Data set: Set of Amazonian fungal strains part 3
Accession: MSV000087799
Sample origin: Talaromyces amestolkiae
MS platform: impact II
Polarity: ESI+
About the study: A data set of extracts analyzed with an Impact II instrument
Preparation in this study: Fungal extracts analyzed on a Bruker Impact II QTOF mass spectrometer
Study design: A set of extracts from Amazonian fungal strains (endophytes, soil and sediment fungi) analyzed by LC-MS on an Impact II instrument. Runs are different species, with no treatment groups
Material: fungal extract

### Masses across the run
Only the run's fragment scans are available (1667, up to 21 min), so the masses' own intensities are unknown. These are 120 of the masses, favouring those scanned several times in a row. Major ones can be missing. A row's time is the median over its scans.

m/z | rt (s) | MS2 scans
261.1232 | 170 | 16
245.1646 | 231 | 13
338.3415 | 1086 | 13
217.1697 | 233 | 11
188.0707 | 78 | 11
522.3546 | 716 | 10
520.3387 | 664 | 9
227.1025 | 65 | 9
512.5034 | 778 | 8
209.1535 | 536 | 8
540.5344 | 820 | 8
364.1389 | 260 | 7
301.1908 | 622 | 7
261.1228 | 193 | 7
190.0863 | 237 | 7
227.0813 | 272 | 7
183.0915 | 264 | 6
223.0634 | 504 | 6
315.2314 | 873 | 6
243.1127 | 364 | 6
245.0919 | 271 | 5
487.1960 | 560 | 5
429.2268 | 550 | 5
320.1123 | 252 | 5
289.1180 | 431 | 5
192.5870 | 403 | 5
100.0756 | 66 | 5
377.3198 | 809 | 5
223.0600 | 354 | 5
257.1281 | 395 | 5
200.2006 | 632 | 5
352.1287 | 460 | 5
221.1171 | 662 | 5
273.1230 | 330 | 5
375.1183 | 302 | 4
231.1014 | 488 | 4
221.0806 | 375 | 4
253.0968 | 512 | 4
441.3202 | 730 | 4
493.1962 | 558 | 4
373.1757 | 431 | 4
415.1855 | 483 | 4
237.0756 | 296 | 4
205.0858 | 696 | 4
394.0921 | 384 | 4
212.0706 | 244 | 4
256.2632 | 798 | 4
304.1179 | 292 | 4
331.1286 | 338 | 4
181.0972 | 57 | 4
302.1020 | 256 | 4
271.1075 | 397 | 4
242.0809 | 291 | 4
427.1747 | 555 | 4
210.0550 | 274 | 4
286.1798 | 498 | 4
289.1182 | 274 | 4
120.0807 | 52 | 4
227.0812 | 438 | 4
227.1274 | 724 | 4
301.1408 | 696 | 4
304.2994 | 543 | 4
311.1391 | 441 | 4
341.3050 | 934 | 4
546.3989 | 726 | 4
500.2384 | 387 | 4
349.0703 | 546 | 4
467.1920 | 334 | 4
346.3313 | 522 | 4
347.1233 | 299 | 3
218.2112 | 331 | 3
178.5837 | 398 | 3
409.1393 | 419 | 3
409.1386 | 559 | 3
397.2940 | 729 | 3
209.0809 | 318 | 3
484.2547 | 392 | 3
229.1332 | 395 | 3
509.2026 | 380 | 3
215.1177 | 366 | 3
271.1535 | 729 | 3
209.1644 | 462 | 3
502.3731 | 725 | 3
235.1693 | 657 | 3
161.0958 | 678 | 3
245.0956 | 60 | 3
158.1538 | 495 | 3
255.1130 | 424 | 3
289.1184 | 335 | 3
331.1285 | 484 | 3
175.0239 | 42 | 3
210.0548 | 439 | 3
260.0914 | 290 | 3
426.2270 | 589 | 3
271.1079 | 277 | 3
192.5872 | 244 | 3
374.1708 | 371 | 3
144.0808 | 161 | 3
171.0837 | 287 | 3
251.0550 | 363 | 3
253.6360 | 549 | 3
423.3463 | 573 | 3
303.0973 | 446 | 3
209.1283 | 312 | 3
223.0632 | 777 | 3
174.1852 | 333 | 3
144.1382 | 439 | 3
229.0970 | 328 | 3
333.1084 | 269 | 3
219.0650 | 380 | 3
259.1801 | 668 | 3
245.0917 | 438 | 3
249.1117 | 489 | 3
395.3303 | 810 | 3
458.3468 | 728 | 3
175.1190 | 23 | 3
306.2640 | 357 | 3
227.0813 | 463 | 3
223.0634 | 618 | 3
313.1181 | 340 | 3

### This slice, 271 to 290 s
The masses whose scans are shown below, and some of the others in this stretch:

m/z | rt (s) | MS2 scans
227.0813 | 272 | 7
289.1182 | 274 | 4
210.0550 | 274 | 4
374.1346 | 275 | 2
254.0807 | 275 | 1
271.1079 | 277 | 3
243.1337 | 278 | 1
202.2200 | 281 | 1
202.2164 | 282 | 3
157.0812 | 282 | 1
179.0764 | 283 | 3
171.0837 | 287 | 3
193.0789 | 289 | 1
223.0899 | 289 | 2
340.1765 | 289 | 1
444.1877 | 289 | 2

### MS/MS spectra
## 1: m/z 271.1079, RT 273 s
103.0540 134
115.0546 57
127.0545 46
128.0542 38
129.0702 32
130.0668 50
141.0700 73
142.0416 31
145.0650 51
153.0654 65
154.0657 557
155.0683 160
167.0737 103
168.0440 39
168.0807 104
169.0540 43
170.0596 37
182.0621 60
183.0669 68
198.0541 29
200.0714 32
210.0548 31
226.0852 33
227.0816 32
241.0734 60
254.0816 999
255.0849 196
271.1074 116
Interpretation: Ion C15H15N2O3+, likely [M+H]+ of C15H14N2O3; structure open. Confidence 0.77.
Assigned peaks:
- 271.1074 precursor
- 254.0816 C15H12NO3+ (NH3 lost)
- 168.0807 C12H10N+
- 167.0737 C12H9N+•
- 154.0657 C11H8N+
- 153.0654 C7H9N2O2+
- 145.0650 C10H9O+
- 141.0700 C11H9+
- 127.0545 C10H7+
- 115.0546 C9H7+
- 103.0540 C8H7+

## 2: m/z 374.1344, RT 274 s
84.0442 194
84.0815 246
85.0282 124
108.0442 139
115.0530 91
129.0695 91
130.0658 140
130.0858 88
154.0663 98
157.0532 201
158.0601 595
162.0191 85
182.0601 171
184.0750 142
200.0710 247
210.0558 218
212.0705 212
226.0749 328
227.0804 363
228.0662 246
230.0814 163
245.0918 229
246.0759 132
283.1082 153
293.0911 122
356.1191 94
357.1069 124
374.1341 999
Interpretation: Ion C18H20N3O6+, likely [M+H]+ of C18H19N3O6; structure open. Confidence 0.75.
Assigned peaks:
- 374.1341 precursor
- 357.1069 C18H17N2O6+ (NH3 lost)
- 293.0911 C17H13N2O3+
- 283.1082 C16H15N2O3+ (C2H5NO3 lost)
- 246.0759 C13H12NO4+
- 245.0918 C13H13N2O3+
- 230.0814 C13H12NO3+
- 228.0662 C13H10NO3+
- 212.0705 C13H10NO2+
- 210.0558 C13H8NO2+
- 200.0710 C12H10NO2+
- 184.0750 C12H10NO+
- 182.0601 C12H8NO+
- 158.0601 C10H8NO+
- 157.0532 C10H7NO+•
- 130.0858 C6H12NO2+
- 130.0658 C9H8N+
- 129.0695 C10H9+
- 108.0442 C6H6NO+
- 85.0282 C4H5O2+
- 84.0815 C5H10N+
- 84.0442 C4H6NO+

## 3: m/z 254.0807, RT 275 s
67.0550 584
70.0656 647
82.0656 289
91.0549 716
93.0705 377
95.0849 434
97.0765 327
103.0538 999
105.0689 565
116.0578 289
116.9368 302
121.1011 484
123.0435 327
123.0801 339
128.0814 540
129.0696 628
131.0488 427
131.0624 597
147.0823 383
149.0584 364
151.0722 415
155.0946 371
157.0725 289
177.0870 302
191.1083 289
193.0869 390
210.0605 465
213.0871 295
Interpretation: Comes out with scan 1, and together they fit one molecule, C15H14N2O3, as [M+H]+ there and [M+H-NH3]+ here. That would make the ion C15H12NO3+.

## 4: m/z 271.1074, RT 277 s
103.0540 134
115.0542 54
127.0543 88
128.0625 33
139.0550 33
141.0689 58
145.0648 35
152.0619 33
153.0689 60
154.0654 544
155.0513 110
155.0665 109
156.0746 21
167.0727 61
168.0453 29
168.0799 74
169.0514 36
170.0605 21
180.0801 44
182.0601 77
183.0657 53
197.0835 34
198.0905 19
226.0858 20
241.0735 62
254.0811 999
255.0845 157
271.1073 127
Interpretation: Ion C15H15N2O3+, likely [M+H]+ of C15H14N2O3; structure open. Confidence 0.78.
Assigned peaks:
- 271.1073 precursor
- 254.0811 C15H12NO3+ (NH3 lost)
- 182.0601 C12H8NO+ (C3H7NO2 lost)
- 180.0801 C13H10N+ (C2H5NO3 lost)
- 154.0654 C11H8N+
- 127.0543 C10H7+
- 115.0542 C9H7+
- 103.0540 C8H7+

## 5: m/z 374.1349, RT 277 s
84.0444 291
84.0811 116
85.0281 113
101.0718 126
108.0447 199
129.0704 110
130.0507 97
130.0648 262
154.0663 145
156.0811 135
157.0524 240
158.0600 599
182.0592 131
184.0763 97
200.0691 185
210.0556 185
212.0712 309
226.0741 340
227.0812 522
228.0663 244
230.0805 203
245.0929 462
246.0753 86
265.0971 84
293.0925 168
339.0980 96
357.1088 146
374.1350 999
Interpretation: Ion C18H20N3O6+, likely [M+H]+ of C18H19N3O6; structure open. Confidence 0.75. Class: Carboxylic acids and derivatives.
Assigned peaks:
- 374.1350 precursor
- 357.1088 C18H17N2O6+ (NH3 lost)
- 339.0980 C18H15N2O5+ (H2O + NH3 lost)
- 293.0925 C17H13N2O3+
- 265.0971 C16H13N2O2+
- 246.0753 C13H12NO4+
- 245.0929 C13H13N2O3+
- 230.0805 C13H12NO3+
- 228.0663 C13H10NO3+
- 227.0812 C13H11N2O2+
- 226.0741 C13H10N2O2+•
- 212.0712 C13H10NO2+
- 210.0556 C13H8NO2+
- 184.0763 C12H10NO+
- 182.0592 C12H8NO+
- 158.0600 C10H8NO+
- 157.0524 C10H7NO+•
- 156.0811 C11H10N+
- 130.0648 C9H8N+
- 130.0507 C5H8NO3+
- 129.0704 C10H9+
- 108.0447 C6H6NO+
- 101.0718 C4H9N2O+
- 85.0281 C4H5O2+
- 84.0811 C5H10N+
- 84.0444 C4H6NO+

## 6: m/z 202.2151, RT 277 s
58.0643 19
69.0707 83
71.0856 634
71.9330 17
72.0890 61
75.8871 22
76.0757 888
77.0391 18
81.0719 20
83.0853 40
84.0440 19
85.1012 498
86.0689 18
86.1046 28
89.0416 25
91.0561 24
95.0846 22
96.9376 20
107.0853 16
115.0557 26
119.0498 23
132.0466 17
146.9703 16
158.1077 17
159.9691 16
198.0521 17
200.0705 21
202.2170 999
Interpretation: Ion C12H28NO+, likely [M+H]+ of C12H27NO; structure open. Confidence 0.86.
Assigned peaks:
- 202.2170 precursor
- 85.1012 C6H13+
- 83.0853 C6H11+
- 76.0757 C3H10NO+
- 71.0856 C5H11+
- 69.0707 C5H9+

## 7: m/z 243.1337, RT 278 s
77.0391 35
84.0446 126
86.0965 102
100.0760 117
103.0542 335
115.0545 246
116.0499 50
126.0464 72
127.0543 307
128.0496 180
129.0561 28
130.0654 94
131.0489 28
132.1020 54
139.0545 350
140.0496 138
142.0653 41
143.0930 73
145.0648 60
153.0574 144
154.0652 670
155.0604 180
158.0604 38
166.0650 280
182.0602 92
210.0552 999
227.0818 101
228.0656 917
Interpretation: Composition C11H19N2O4+; not identified further. This scan alone may not settle the call. Much of the strong signal is not assigned to this ion.

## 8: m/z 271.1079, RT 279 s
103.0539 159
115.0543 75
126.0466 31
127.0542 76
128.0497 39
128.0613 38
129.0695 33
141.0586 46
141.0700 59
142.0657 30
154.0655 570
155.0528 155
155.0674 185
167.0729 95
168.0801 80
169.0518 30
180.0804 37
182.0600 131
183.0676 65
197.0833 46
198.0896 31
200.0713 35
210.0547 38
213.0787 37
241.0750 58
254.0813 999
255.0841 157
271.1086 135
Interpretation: Ion C15H15N2O3+, likely [M+H]+ of C15H14N2O3; structure open. Confidence 0.78.
Assigned peaks:
- 271.1086 precursor
- 254.0813 C15H12NO3+ (NH3 lost)
- 182.0600 C12H8NO+ (C3H7NO2 lost)
- 168.0801 C12H10N+
- 154.0655 C11H8N+
- 141.0700 C11H9+
- 127.0542 C10H7+
- 115.0543 C9H7+
- 103.0539 C8H7+

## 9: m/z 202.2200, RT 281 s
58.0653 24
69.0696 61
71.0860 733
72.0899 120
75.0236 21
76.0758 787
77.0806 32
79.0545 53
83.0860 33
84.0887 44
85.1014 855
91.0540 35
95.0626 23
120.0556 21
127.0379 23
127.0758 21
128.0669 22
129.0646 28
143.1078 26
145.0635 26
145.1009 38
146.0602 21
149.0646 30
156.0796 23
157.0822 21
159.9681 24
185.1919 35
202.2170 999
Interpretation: No confident match or formula.

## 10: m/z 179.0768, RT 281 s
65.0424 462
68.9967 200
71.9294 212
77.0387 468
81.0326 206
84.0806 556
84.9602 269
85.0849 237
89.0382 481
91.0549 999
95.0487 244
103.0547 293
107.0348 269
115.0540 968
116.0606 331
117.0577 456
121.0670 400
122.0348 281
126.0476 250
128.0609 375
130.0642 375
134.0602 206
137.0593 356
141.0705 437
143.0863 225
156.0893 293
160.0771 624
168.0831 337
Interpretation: Small ions: 103.0547 C8H7+.

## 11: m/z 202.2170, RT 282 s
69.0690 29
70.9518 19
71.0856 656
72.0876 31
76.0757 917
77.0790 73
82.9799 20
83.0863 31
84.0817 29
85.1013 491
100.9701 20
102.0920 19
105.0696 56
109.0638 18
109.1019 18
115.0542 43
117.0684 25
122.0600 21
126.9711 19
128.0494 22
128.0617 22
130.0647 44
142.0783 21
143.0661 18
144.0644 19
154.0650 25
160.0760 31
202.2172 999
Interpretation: Ion C12H28NO+, likely [M+H]+ of C12H27NO; structure open. Confidence 0.96.
Assigned peaks:
- 202.2172 precursor
- 85.1013 C6H13+
- 76.0757 C3H10NO+
- 71.0856 C5H11+

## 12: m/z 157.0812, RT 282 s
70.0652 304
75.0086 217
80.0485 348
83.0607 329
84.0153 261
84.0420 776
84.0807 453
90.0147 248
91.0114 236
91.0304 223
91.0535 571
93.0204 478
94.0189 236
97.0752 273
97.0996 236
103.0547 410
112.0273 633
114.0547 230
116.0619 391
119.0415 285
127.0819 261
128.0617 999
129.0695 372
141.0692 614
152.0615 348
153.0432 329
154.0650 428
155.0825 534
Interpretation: Small ions: 84.0807 C5H10N+, 83.0607 C4H7N2+, 70.0652 C4H8N+.

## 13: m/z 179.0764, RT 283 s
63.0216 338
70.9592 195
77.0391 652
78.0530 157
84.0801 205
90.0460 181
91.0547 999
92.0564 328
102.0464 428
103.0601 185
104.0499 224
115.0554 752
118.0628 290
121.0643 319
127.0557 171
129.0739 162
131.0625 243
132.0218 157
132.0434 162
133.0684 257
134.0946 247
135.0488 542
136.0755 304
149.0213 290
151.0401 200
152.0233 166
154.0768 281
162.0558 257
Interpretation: Small ions: 104.0499 C7H6N+.

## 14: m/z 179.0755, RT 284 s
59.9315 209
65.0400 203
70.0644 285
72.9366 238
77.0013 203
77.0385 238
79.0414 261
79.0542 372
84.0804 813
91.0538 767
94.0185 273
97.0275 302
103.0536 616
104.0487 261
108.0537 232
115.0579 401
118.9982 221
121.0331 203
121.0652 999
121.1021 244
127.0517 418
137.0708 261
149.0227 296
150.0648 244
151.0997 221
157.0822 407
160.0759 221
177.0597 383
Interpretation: Small ions: 103.0536 C8H7+.

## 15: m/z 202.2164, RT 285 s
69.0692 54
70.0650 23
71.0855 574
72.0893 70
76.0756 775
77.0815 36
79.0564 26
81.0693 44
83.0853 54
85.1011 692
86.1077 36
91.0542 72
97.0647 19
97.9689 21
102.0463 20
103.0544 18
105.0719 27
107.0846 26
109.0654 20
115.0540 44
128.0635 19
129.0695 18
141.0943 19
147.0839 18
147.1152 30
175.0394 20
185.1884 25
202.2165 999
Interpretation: Ion C12H28NO+, likely [M+H]+ of C12H27NO; structure open. Confidence 0.97.
Assigned peaks:
- 202.2165 precursor
- 85.1011 C6H13+
- 83.0853 C6H11+
- 81.0693 C6H9+
- 76.0756 C3H10NO+
- 71.0855 C5H11+
- 69.0692 C5H9+

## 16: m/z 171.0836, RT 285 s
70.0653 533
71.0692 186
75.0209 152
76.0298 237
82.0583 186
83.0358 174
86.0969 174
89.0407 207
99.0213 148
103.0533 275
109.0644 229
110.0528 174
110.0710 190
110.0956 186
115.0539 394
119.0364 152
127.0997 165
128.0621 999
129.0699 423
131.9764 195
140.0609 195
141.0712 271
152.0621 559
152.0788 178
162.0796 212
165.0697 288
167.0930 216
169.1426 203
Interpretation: Small ions: 110.0710 C5H8N3+.

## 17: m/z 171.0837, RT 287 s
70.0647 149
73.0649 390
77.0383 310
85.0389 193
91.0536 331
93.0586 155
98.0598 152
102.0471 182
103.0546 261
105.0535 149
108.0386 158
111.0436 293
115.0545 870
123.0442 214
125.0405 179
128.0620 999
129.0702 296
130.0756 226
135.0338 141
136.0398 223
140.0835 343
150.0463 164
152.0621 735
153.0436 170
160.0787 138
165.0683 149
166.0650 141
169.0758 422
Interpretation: Small ions: 73.0649 C4H9O+.

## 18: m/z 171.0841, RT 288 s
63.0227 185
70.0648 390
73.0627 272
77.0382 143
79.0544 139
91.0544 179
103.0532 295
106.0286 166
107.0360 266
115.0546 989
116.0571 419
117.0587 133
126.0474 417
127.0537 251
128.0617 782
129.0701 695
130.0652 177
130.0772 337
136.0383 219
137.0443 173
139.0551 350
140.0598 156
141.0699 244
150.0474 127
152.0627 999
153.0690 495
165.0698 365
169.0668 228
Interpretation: Small ions: 79.0544 C6H7+.

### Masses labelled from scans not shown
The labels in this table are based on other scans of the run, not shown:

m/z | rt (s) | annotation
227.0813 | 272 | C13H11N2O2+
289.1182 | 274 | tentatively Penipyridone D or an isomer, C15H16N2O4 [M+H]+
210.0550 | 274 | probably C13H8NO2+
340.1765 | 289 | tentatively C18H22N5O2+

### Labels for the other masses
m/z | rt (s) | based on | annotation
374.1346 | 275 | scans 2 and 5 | probably C18H19N3O6 [M+H]+
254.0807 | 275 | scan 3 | tentatively C15H12NO3+
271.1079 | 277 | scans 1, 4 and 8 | probably C15H14N2O3 [M+H]+
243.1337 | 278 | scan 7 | probably C11H19N2O4+ (the spectrum may be mixed)
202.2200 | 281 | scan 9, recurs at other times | unlabelled (perhaps background, or a peak's tail)
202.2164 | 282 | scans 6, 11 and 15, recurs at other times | probably C12H27NO [M+H]+ (perhaps background, or a peak's tail)
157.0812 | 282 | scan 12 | unlabelled
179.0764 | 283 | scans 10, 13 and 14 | unlabelled
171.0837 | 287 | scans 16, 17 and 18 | unlabelled
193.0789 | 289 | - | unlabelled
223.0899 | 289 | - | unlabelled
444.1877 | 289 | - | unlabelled